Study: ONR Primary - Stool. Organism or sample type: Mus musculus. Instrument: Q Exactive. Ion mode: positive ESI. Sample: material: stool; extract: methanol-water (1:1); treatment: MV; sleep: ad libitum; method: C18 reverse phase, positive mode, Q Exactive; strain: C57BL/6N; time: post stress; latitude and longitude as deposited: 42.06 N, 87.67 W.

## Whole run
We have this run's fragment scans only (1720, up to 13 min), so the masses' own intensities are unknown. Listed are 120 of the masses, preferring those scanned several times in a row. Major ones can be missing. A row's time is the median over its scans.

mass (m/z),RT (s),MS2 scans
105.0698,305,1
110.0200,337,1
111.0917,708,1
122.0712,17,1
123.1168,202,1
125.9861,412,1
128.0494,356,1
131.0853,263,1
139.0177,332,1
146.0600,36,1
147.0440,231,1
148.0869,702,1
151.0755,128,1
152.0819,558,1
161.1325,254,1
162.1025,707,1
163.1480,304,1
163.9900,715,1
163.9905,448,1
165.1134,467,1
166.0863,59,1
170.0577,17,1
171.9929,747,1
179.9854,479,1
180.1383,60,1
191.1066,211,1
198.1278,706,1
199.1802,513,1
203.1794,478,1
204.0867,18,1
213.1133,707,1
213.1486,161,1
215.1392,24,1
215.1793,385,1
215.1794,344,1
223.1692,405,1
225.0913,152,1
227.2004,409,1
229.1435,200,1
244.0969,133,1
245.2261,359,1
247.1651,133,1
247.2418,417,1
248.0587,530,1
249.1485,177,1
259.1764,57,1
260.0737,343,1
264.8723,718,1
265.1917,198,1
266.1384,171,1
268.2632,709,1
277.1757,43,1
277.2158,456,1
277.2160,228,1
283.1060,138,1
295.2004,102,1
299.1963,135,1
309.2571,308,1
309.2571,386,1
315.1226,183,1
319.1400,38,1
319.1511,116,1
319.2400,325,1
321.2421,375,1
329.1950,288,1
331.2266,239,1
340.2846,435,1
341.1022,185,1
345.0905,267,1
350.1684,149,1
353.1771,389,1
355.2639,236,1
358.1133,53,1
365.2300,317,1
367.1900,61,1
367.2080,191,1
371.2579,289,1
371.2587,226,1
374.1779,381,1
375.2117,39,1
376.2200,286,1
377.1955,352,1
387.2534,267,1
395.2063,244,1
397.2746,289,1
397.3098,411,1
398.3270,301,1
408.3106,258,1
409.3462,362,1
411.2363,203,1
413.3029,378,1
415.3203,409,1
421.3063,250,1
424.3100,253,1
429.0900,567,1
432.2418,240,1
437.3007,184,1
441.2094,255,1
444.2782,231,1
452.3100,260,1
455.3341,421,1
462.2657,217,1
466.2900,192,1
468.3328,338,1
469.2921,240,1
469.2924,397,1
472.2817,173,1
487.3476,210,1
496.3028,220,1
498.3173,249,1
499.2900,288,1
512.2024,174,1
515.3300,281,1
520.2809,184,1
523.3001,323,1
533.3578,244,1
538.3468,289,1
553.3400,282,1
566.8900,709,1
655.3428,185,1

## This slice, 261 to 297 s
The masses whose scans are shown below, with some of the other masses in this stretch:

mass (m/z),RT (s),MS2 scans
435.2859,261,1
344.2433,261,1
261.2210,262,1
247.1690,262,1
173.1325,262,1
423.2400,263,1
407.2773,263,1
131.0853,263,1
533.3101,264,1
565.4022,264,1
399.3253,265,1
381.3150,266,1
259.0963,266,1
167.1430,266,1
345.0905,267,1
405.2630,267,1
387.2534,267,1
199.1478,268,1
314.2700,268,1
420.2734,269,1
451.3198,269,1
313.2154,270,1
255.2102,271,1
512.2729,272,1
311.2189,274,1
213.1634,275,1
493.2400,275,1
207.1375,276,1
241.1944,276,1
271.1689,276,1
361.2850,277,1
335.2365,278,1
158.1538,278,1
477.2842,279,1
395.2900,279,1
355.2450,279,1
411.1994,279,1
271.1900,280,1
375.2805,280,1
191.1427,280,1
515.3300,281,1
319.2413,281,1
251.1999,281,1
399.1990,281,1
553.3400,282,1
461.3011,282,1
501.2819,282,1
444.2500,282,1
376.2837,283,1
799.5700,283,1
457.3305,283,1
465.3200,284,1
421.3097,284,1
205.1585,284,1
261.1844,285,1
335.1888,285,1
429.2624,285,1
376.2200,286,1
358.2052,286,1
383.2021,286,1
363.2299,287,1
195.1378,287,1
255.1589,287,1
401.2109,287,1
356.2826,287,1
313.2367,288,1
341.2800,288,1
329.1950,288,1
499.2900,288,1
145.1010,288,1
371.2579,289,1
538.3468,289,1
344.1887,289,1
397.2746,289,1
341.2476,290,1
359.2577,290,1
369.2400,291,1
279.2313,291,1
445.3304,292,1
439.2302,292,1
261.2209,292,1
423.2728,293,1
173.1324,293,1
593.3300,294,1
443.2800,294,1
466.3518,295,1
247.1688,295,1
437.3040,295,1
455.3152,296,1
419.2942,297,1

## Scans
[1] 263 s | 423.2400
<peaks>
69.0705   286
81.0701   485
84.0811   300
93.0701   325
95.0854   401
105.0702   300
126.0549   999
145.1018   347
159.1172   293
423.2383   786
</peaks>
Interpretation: By mass alone: 159.1172 C12H15+, 145.1018 C11H13+, 105.0702 C8H9+, 95.0854 C7H11+, 93.0701 C7H9+, 84.0811 C5H10N+, 81.0701 C6H9+, 69.0705 C5H9+. Tentative formulas, best first: C24H31N4O3+ 0.10. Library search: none.

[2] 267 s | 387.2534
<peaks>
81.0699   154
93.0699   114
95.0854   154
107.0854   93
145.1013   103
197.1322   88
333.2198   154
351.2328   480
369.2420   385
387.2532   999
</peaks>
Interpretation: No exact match. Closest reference: Carda-5,20(22)-dienolide, 3,14-dihydroxy-, (3beta,9xi)-, CC12CCC(O)CC1=CCC1C2CCC2(C)C(C3=CC(=O)OC3)CCC12O ([M+H]+ 373.2373), shifted by +14.0157 (+CH2). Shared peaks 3, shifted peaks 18. Ion C24H35O4+, neutral C24H34O4. The formula is firmer than the structure.
Peak assignments: 81.0699 C6H9+; 93.0699 C7H9+; 95.0854 C7H11+; 107.0854 C8H11+; 145.1013 C11H13+; 333.2198 C24H29O+; 351.2328 C24H31O2+; 369.2420 C24H33O3+; 387.2532 precursor

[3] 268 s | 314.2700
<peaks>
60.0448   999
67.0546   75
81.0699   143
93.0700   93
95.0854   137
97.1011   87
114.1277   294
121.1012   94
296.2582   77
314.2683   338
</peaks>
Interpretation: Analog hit: 3-hydroxyhexadecanoyl glycine | CCCCCCCCCCCCCC(O)CC(=O)NCC(=O)O | [M+H]+ | delta -15.9949 | -O. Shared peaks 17, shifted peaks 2. Formula C18H35NO3, [M+H]+. The scaffold is a hypothesis.
Peak assignments: 60.0448 C2H6NO+; 67.0546 C5H7+; 81.0699 C6H9+; 93.0700 C7H9+; 95.0854 C7H11+; 97.1011 C7H13+; 121.1012 C9H13+; 296.2582 C18H34NO2+; 314.2683 precursor

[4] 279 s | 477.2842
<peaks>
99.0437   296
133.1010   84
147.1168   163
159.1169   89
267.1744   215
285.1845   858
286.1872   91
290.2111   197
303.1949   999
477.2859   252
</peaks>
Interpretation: Ion formula probably C27H41O7+.
Peak assignments: 99.0437 C5H7O2+; 133.1010 C10H13+; 147.1168 C11H15+; 159.1169 C12H15+; 267.1744 C19H23O+; 285.1845 C19H25O2+; 303.1949 C19H27O3+; 477.2859 precursor

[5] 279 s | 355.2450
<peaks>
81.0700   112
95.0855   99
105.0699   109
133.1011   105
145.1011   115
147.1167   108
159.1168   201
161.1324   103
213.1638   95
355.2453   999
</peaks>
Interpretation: By mass alone: 161.1324 C12H17+, 159.1168 C12H15+, 147.1167 C11H15+, 145.1011 C11H13+, 133.1011 C10H13+, 105.0699 C8H9+, 95.0855 C7H11+, 81.0700 C6H9+. Tentative formulas, best first: C24H35S+ 0.08. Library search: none.

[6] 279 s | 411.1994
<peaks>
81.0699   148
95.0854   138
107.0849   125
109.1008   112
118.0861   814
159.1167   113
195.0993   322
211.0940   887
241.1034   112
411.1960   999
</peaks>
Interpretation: By mass alone: 159.1167 C12H15+, 118.0861 C5H12NO2+, 109.1008 C8H13+, 107.0849 C8H11+, 95.0854 C7H11+, 81.0699 C6H9+. No formula scored well. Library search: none.

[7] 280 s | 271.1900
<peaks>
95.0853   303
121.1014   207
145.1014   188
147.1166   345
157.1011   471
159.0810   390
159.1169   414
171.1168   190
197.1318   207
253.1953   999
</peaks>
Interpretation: By mass alone: 121.1014 C9H13+, 95.0853 C7H11+. No formula scored well. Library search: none.

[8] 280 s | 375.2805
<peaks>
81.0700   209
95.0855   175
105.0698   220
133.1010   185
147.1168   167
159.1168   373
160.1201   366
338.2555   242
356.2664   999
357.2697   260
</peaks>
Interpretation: By mass alone: 159.1168 C12H15+, 147.1168 C11H15+, 133.1010 C10H13+, 105.0698 C8H9+, 95.0855 C7H11+, 81.0700 C6H9+. No formula scored well. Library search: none.

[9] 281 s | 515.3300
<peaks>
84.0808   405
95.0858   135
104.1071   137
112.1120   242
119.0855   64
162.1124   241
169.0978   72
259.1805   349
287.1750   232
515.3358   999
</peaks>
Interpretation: By mass alone: 119.0855 C9H11+, 112.1120 C7H14N+, 104.1071 C5H14NO+, 95.0858 C7H11+, 84.0808 C5H10N+. Tentative formulas, best first: C30H47N2O3S+ 0.28. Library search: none.

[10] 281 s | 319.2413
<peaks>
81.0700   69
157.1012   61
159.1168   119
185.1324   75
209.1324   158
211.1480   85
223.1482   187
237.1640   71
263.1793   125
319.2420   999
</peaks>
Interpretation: Ion formula probably C24H31+.
Peak assignments: 81.0700 C6H9+; 157.1012 C12H13+; 159.1168 C12H15+; 185.1324 C14H17+; 209.1324 C16H17+; 211.1480 C16H19+; 223.1482 C17H19+; 237.1640 C18H21+; 263.1793 C20H23+; 319.2420 precursor

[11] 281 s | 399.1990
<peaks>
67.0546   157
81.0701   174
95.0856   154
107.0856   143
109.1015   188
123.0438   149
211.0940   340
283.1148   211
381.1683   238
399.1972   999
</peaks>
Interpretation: By mass alone: 109.1015 C8H13+, 107.0856 C8H11+, 95.0856 C7H11+, 81.0701 C6H9+, 67.0546 C5H7+. No formula scored well. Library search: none.

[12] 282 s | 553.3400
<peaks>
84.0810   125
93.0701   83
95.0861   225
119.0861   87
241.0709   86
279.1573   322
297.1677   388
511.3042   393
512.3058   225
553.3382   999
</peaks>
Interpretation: By mass alone: 119.0861 C9H11+, 95.0861 C7H11+, 93.0701 C7H9+, 84.0810 C5H10N+. No formula scored well. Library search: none.

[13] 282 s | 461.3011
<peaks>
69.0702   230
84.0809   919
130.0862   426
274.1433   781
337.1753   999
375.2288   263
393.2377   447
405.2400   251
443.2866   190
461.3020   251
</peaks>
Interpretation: Ion C26H41N2O5+, likely [M+H]+ of C26H40N2O5; structure open.
Peak assignments: 69.0702 C5H9+; 84.0809 C5H10N+; 130.0862 C6H12NO2+; 274.1433 C16H20NO3+; 337.1753 C17H25N2O5+; 375.2288 C21H31N2O4+; 393.2377 C21H33N2O5+; 405.2400 C22H33N2O5+; 461.3020 precursor

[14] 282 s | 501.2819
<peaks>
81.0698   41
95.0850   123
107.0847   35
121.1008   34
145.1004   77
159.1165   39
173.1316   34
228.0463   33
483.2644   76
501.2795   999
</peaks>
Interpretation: By mass alone: 173.1316 C13H17+, 159.1165 C12H15+, 145.1004 C11H13+, 121.1008 C9H13+, 107.0847 C8H11+, 95.0850 C7H11+, 81.0698 C6H9+. No formula scored well. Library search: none.

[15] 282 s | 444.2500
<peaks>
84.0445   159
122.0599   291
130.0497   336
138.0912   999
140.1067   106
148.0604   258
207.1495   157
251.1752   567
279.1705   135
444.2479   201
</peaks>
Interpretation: By mass alone: 130.0497 C5H8NO3+, 84.0445 C4H6NO+. Tentative formulas, best first: C24H34N3O5+ 0.16. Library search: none.

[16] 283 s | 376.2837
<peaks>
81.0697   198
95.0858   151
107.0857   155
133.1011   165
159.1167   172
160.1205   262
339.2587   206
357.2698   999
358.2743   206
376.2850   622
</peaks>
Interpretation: Ion formula probably C23H38NO3+.

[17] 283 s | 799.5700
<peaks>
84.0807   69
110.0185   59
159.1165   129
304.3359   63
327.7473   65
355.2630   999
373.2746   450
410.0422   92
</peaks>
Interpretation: By mass alone: 159.1165 C12H15+, 84.0807 C5H10N+. No formula scored well. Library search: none.

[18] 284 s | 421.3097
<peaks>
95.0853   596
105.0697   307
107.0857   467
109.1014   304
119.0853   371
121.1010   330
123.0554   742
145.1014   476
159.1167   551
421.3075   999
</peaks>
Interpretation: By mass alone: 159.1167 C12H15+, 145.1014 C11H13+, 123.0554 C6H7N2O+, 121.1010 C9H13+, 119.0853 C9H11+, 109.1014 C8H13+, 107.0857 C8H11+, 105.0697 C8H9+, 95.0853 C7H11+. No formula scored well. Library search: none.

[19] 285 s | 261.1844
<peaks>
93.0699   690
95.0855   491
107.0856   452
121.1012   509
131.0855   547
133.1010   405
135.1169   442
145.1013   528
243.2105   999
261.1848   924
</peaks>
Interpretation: The ion is C17H25O2+.
Peak assignments: 93.0699 C7H9+; 95.0855 C7H11+; 107.0856 C8H11+; 121.1012 C9H13+; 131.0855 C10H11+; 133.1010 C10H13+; 135.1169 C10H15+; 145.1013 C11H13+; 261.1848 precursor

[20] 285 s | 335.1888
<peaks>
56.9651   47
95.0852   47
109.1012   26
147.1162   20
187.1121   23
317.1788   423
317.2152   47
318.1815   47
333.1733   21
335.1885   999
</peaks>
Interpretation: Ion formula probably C19H28ClN2O+. This scan alone may not settle the call.
Peak assignments: 95.0852 C7H11+; 109.1012 C8H13+; 147.1162 C11H15+; 187.1121 C13H15O+; 317.1788 C19H26ClN2+; 335.1885 precursor

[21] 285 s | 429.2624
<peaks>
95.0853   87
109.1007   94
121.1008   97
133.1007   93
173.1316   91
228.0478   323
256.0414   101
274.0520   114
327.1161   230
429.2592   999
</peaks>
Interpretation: Ion formula probably C24H38NaO5+.
Peak assignments: 95.0853 C7H11+; 109.1007 C8H13+; 121.1008 C9H13+; 133.1007 C10H13+; 173.1316 C13H17+; 429.2592 precursor

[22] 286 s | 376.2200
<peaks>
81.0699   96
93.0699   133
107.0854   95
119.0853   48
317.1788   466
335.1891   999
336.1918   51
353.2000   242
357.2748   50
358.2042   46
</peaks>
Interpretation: By mass alone: 107.0854 C8H11+, 93.0699 C7H9+, 81.0699 C6H9+. No formula scored well. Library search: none.

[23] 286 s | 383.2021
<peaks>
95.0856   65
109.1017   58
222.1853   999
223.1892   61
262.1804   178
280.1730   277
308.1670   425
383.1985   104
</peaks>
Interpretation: Ion formula probably C19H31N2O4S+.
Peak assignments: 95.0856 C7H11+; 109.1017 C8H13+; 222.1853 C14H24NO+; 262.1804 C16H24NO2+; 280.1730 C16H26NOS+; 308.1670 C17H26NO2S+; 383.1985 precursor

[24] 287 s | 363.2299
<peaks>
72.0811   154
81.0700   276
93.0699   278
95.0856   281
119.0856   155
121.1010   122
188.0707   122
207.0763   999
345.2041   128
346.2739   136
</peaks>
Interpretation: By mass alone: 121.1010 C9H13+, 119.0856 C9H11+, 95.0856 C7H11+, 93.0699 C7H9+, 81.0700 C6H9+, 72.0811 C4H10N+. No formula scored well. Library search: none.

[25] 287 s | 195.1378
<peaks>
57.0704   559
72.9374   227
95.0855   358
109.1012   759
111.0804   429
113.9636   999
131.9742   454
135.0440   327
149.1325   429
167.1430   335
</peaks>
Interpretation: Ion C12H19O2+, likely [M+H]+ of C12H18O2; structure open.
Peak assignments: 57.0704 C4H9+; 95.0855 C7H11+; 109.1012 C8H13+; 111.0804 C7H11O+; 149.1325 C11H17+; 167.1430 C11H19O+

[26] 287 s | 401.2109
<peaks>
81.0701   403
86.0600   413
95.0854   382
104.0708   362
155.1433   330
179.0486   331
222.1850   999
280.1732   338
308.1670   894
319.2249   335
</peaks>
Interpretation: Ion C19H33N2O5S+, likely [M+H]+ of C19H32N2O5S; structure open.
Peak assignments: 81.0701 C6H9+; 86.0600 C4H8NO+; 95.0854 C7H11+; 104.0708 C4H10NO2+; 155.1433 C10H19O+; 222.1850 C14H24NO+; 280.1732 C16H26NOS+; 308.1670 C17H26NO2S+

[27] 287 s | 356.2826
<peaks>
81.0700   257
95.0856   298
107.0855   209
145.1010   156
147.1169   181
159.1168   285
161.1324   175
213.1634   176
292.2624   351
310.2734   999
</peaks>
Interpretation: By mass alone: 147.1169 C11H15+, 145.1010 C11H13+, 107.0855 C8H11+, 95.0856 C7H11+, 81.0700 C6H9+. No formula scored well. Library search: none.

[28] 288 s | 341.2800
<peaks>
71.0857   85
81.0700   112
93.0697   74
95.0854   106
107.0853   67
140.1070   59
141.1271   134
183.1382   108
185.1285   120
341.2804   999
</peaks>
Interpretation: Ion formula probably C19H37N2O3+. This scan alone may not settle the call.
Peak assignments: 71.0857 C5H11+; 81.0700 C6H9+; 93.0697 C7H9+; 95.0854 C7H11+; 107.0853 C8H11+; 140.1070 C8H14NO+; 141.1271 C9H17O+; 183.1382 C11H19O2+; 185.1285 C9H17N2O2+; 341.2804 precursor

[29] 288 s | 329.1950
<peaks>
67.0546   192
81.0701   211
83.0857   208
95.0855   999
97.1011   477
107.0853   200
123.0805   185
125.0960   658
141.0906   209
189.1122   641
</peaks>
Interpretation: Ion C17H29O6+, likely [M+H]+ of C17H28O6; structure open.
Peak assignments: 67.0546 C5H7+; 81.0701 C6H9+; 83.0857 C6H11+; 95.0855 C7H11+; 97.1011 C7H13+; 107.0853 C8H11+; 123.0805 C8H11O+; 125.0960 C8H13O+; 141.0906 C8H13O2+; 189.1122 C9H17O4+

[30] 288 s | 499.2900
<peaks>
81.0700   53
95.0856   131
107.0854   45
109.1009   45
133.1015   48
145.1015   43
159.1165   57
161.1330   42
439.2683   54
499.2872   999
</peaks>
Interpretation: Ion formula probably C26H43O9+.
Peak assignments: 81.0700 C6H9+; 95.0856 C7H11+; 107.0854 C8H11+; 109.1009 C8H13+; 133.1015 C10H13+; 145.1015 C11H13+; 159.1165 C12H15+; 161.1330 C12H17+; 439.2683 C24H39O7+; 499.2872 precursor
Structure candidates for C26H42O9 [M+H]+, most likely first: 11% CC1(C(O)CO)C=C2CCC3C(C)(COC4OC(CO)C(O)C(O)C4O)CC(=O)CC3(C)C2CC1; 4% CC1(C(O)COC2OC(CO)C(O)C(O)C2O)C=C2CCC3C(C)(C)C(O)C(=O)CC3(C)C2CC1; 4% C=CC1(C)CCC2=C(CC(O)C3C2(C)CC(O)C(O)C3(C)COC2OC(CO)C(O)C(O)C2O)C1; 81% none of these

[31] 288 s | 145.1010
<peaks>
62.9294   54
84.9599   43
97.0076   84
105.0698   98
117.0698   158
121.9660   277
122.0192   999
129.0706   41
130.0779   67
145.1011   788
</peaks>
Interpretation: The ion is C11H13+. This scan alone may not settle the call. Some main peaks are unassigned, so the spectrum may be mixed.

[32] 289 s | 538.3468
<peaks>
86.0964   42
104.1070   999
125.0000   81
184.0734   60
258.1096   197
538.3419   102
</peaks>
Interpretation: A weak lead: LPC 18:1;O, C26H52NO8P, [M+H]+.
Peak assignments: 86.0964 C5H12N+; 104.1070 C5H14NO+; 125.0000 C2H6O4P+; 184.0734 C5H15NO4P+; 258.1096 C8H21NO6P+

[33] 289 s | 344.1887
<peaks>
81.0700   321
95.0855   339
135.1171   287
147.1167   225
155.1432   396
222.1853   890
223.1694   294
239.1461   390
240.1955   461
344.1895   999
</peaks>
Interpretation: Ion C17H30NO4S+, likely [M+H]+ of C17H29NO4S; structure open. Likely class: Carboxylic acids and derivatives.
Peak assignments: 81.0700 C6H9+; 95.0855 C7H11+; 135.1171 C10H15+; 147.1167 C11H15+; 155.1432 C10H19O+; 222.1853 C14H24NO+; 223.1694 C14H23O2+; 239.1461 C14H23OS+; 240.1955 C14H26NO2+; 344.1895 precursor

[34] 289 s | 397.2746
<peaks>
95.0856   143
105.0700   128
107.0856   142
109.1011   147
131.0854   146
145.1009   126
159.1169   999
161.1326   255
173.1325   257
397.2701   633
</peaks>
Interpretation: Tentative formulas, best first: C26H37O3+ 0.57. Under C26H37O3+: fragments: 173.1325 C13H17+, 161.1326 C12H17+, 159.1169 C12H15+, 145.1009 C11H13+, 131.0854 C10H11+, 109.1011 C8H13+, 107.0856 C8H11+, 105.0700 C8H9+, 95.0856 C7H11+. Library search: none.

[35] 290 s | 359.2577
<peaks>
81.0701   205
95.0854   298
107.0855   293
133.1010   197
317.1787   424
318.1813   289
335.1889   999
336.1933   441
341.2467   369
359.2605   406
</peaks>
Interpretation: The ion is C23H35O3+.
Peak assignments: 81.0701 C6H9+; 95.0854 C7H11+; 107.0855 C8H11+; 133.1010 C10H13+; 341.2467 C23H33O2+; 359.2605 precursor
Structure candidates for C23H34O3 [M+H]+, most likely first: 8% CC12CCC(O)CC1CCC1C2CCC23CC4COC4C(=O)C2CCC13; 6% CC12CCC(O)CC1CCC1C2CCC2(C)C(C3=CC(=O)OC3)CCC12; 3% C=C1CC2(CCC3(C)C(CCC4C5CCC(O)C5(C)CCC43)C2)OC1=O; 83% none of these

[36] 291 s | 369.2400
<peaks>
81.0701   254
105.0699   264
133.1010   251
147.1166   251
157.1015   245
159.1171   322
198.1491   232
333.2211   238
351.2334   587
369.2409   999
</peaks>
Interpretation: Ion formula probably C22H34NaO3+.
Peak assignments: 81.0701 C6H9+; 105.0699 C8H9+; 133.1010 C10H13+; 147.1166 C11H15+; 157.1015 C12H13+; 159.1171 C12H15+; 369.2409 precursor

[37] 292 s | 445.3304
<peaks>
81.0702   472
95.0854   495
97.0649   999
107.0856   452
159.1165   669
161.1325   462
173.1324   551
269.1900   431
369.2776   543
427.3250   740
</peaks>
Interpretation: Ion C28H45O4+, likely [M+H]+ of C28H44O4; structure open.
Peak assignments: 81.0702 C6H9+; 95.0854 C7H11+; 97.0649 C6H9O+; 107.0856 C8H11+; 159.1165 C12H15+; 161.1325 C12H17+; 173.1324 C13H17+; 269.1900 C19H25O+; 369.2776 C25H37O2+

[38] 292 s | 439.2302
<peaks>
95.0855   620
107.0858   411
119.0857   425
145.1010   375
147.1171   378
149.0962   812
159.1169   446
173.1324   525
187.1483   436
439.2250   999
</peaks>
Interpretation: By mass alone: 173.1324 C13H17+, 159.1169 C12H15+, 149.0962 C10H13O+, 147.1171 C11H15+, 145.1010 C11H13+, 119.0857 C9H11+, 107.0858 C8H11+, 95.0855 C7H11+. No formula scored well. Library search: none.

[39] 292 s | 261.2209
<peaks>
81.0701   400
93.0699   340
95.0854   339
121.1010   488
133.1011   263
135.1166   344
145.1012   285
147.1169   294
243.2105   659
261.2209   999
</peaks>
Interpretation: A weak lead: FA 18:3, C18H30O2, [M+H-H2O]+.
Peak assignments: 81.0701 C6H9+; 93.0699 C7H9+; 95.0854 C7H11+; 121.1010 C9H13+; 133.1011 C10H13+; 135.1166 C10H15+; 145.1012 C11H13+; 147.1169 C11H15+; 243.2105 C18H27+; 261.2209 precursor

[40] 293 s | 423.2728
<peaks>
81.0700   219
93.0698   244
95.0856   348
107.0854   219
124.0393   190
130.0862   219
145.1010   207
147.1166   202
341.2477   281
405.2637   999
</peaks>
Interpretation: Neutral losses: H2O to 405.2637. By mass alone: 147.1166 C11H15+, 145.1010 C11H13+, 130.0862 C6H12NO2+, 124.0393 C6H6NO2+, 107.0854 C8H11+, 95.0856 C7H11+, 93.0698 C7H9+, 81.0700 C6H9+. Tentative formulas, best first: C25H35N4O2+ 0.13. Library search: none.

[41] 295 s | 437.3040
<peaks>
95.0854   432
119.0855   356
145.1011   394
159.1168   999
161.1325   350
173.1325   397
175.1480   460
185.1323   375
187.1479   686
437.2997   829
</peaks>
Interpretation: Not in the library, but it fragments like Dysolenticin B (CC(C)=CC1C=C(C2CCC3(C)C4=CCC5C(C)(C)C(=O)CCC5(C)C4CCC23C)C(=O)O1) offset by -14.0157 = -CH2. (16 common, 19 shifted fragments) Formula C29H40O3, [M+H]+. The link is tentative.
Peak assignments: 119.0855 C9H11+; 145.1011 C11H13+; 159.1168 C12H15+; 161.1325 C12H17+; 173.1325 C13H17+; 175.1480 C13H19+; 185.1323 C14H17+; 187.1479 C14H19+

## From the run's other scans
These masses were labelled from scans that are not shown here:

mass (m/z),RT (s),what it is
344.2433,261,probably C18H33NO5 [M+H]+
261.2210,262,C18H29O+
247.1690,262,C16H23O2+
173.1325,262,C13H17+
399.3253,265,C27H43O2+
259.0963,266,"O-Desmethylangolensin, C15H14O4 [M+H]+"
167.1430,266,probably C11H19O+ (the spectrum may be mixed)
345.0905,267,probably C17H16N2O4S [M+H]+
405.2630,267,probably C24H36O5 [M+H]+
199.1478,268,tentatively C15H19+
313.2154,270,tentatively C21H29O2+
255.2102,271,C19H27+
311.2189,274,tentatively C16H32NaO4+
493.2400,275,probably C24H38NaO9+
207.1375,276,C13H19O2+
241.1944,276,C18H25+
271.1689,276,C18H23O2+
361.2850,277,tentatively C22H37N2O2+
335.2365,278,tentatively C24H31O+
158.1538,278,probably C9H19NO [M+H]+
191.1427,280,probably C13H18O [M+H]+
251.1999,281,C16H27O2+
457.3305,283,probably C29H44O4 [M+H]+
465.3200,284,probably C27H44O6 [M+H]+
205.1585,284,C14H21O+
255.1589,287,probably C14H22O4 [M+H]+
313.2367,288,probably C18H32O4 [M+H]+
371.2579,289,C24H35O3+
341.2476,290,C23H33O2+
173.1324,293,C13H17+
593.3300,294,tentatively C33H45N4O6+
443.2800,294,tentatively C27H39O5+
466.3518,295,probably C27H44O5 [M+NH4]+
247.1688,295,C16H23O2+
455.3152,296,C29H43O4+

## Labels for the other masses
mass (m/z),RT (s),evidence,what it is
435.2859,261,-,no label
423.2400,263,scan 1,no label
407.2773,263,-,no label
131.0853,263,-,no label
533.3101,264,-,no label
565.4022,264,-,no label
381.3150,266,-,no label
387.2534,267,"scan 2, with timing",probably [M+H-H2O]+ of the molecule that gives 405.2630 (C24H36O5)
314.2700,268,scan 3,probably C18H35NO3 [M+H]+
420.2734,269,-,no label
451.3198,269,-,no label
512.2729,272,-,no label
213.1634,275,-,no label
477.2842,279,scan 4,tentatively C27H41O7+
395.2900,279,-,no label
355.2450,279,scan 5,no label
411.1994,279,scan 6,no label
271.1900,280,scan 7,no label
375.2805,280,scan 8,no label
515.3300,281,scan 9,no label
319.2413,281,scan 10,tentatively C24H31+
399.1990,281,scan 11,no label
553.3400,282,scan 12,no label
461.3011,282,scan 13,probably C26H40N2O5 [M+H]+
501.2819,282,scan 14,no label
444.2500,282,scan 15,no label
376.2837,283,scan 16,tentatively C23H38NO3+
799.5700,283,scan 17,no label
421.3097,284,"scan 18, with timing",probably [M+H-2H2O]+ of the molecule that gives 457.3305 (C29H44O4)
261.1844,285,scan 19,C17H25O2+
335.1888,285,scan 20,tentatively C19H28ClN2O+
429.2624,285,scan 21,tentatively C24H38NaO5+
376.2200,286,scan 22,no label
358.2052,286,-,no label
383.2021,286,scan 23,tentatively C19H31N2O4S+
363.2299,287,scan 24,no label
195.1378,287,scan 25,probably C12H18O2 [M+H]+
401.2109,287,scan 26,probably C19H32N2O5S [M+H]+
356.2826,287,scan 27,no label
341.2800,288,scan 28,tentatively C19H37N2O3+
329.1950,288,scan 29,probably C17H28O6 [M+H]+
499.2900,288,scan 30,tentatively C26H43O9+
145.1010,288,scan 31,probably C11H13+ (the spectrum may be mixed)
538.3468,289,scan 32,"tentatively LPC 18:1;O, C26H52NO8P [M+H]+"
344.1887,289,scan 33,probably C17H29NO4S [M+H]+
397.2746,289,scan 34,no label
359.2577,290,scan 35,C23H35O3+
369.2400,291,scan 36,tentatively C22H34NaO3+
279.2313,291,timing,probably [M+H]+ of the molecule that gives 261.2209 (tentatively FA 18:3)
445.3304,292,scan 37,probably C28H44O4 [M+H]+
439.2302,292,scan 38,no label
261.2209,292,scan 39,"tentatively FA 18:3, C18H30O2 [M+H-H2O]+"
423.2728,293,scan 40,no label
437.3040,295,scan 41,probably C29H40O3 [M+H]+
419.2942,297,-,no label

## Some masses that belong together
- At 267 s, 2 masses probably come from one molecule, C24H36O5: 405.2630 [M+H]+ and 387.2534 [M+H-H2O]+.
- At 283 s, 2 masses probably come from one molecule, C29H44O4: 457.3305 [M+H]+ and 421.3097 [M+H-2H2O]+.
- At 292 s, 2 masses probably come from one molecule, tentatively FA 18:3 (C18H30O2): 261.2209 [M+H-H2O]+ and 279.2313 [M+H]+.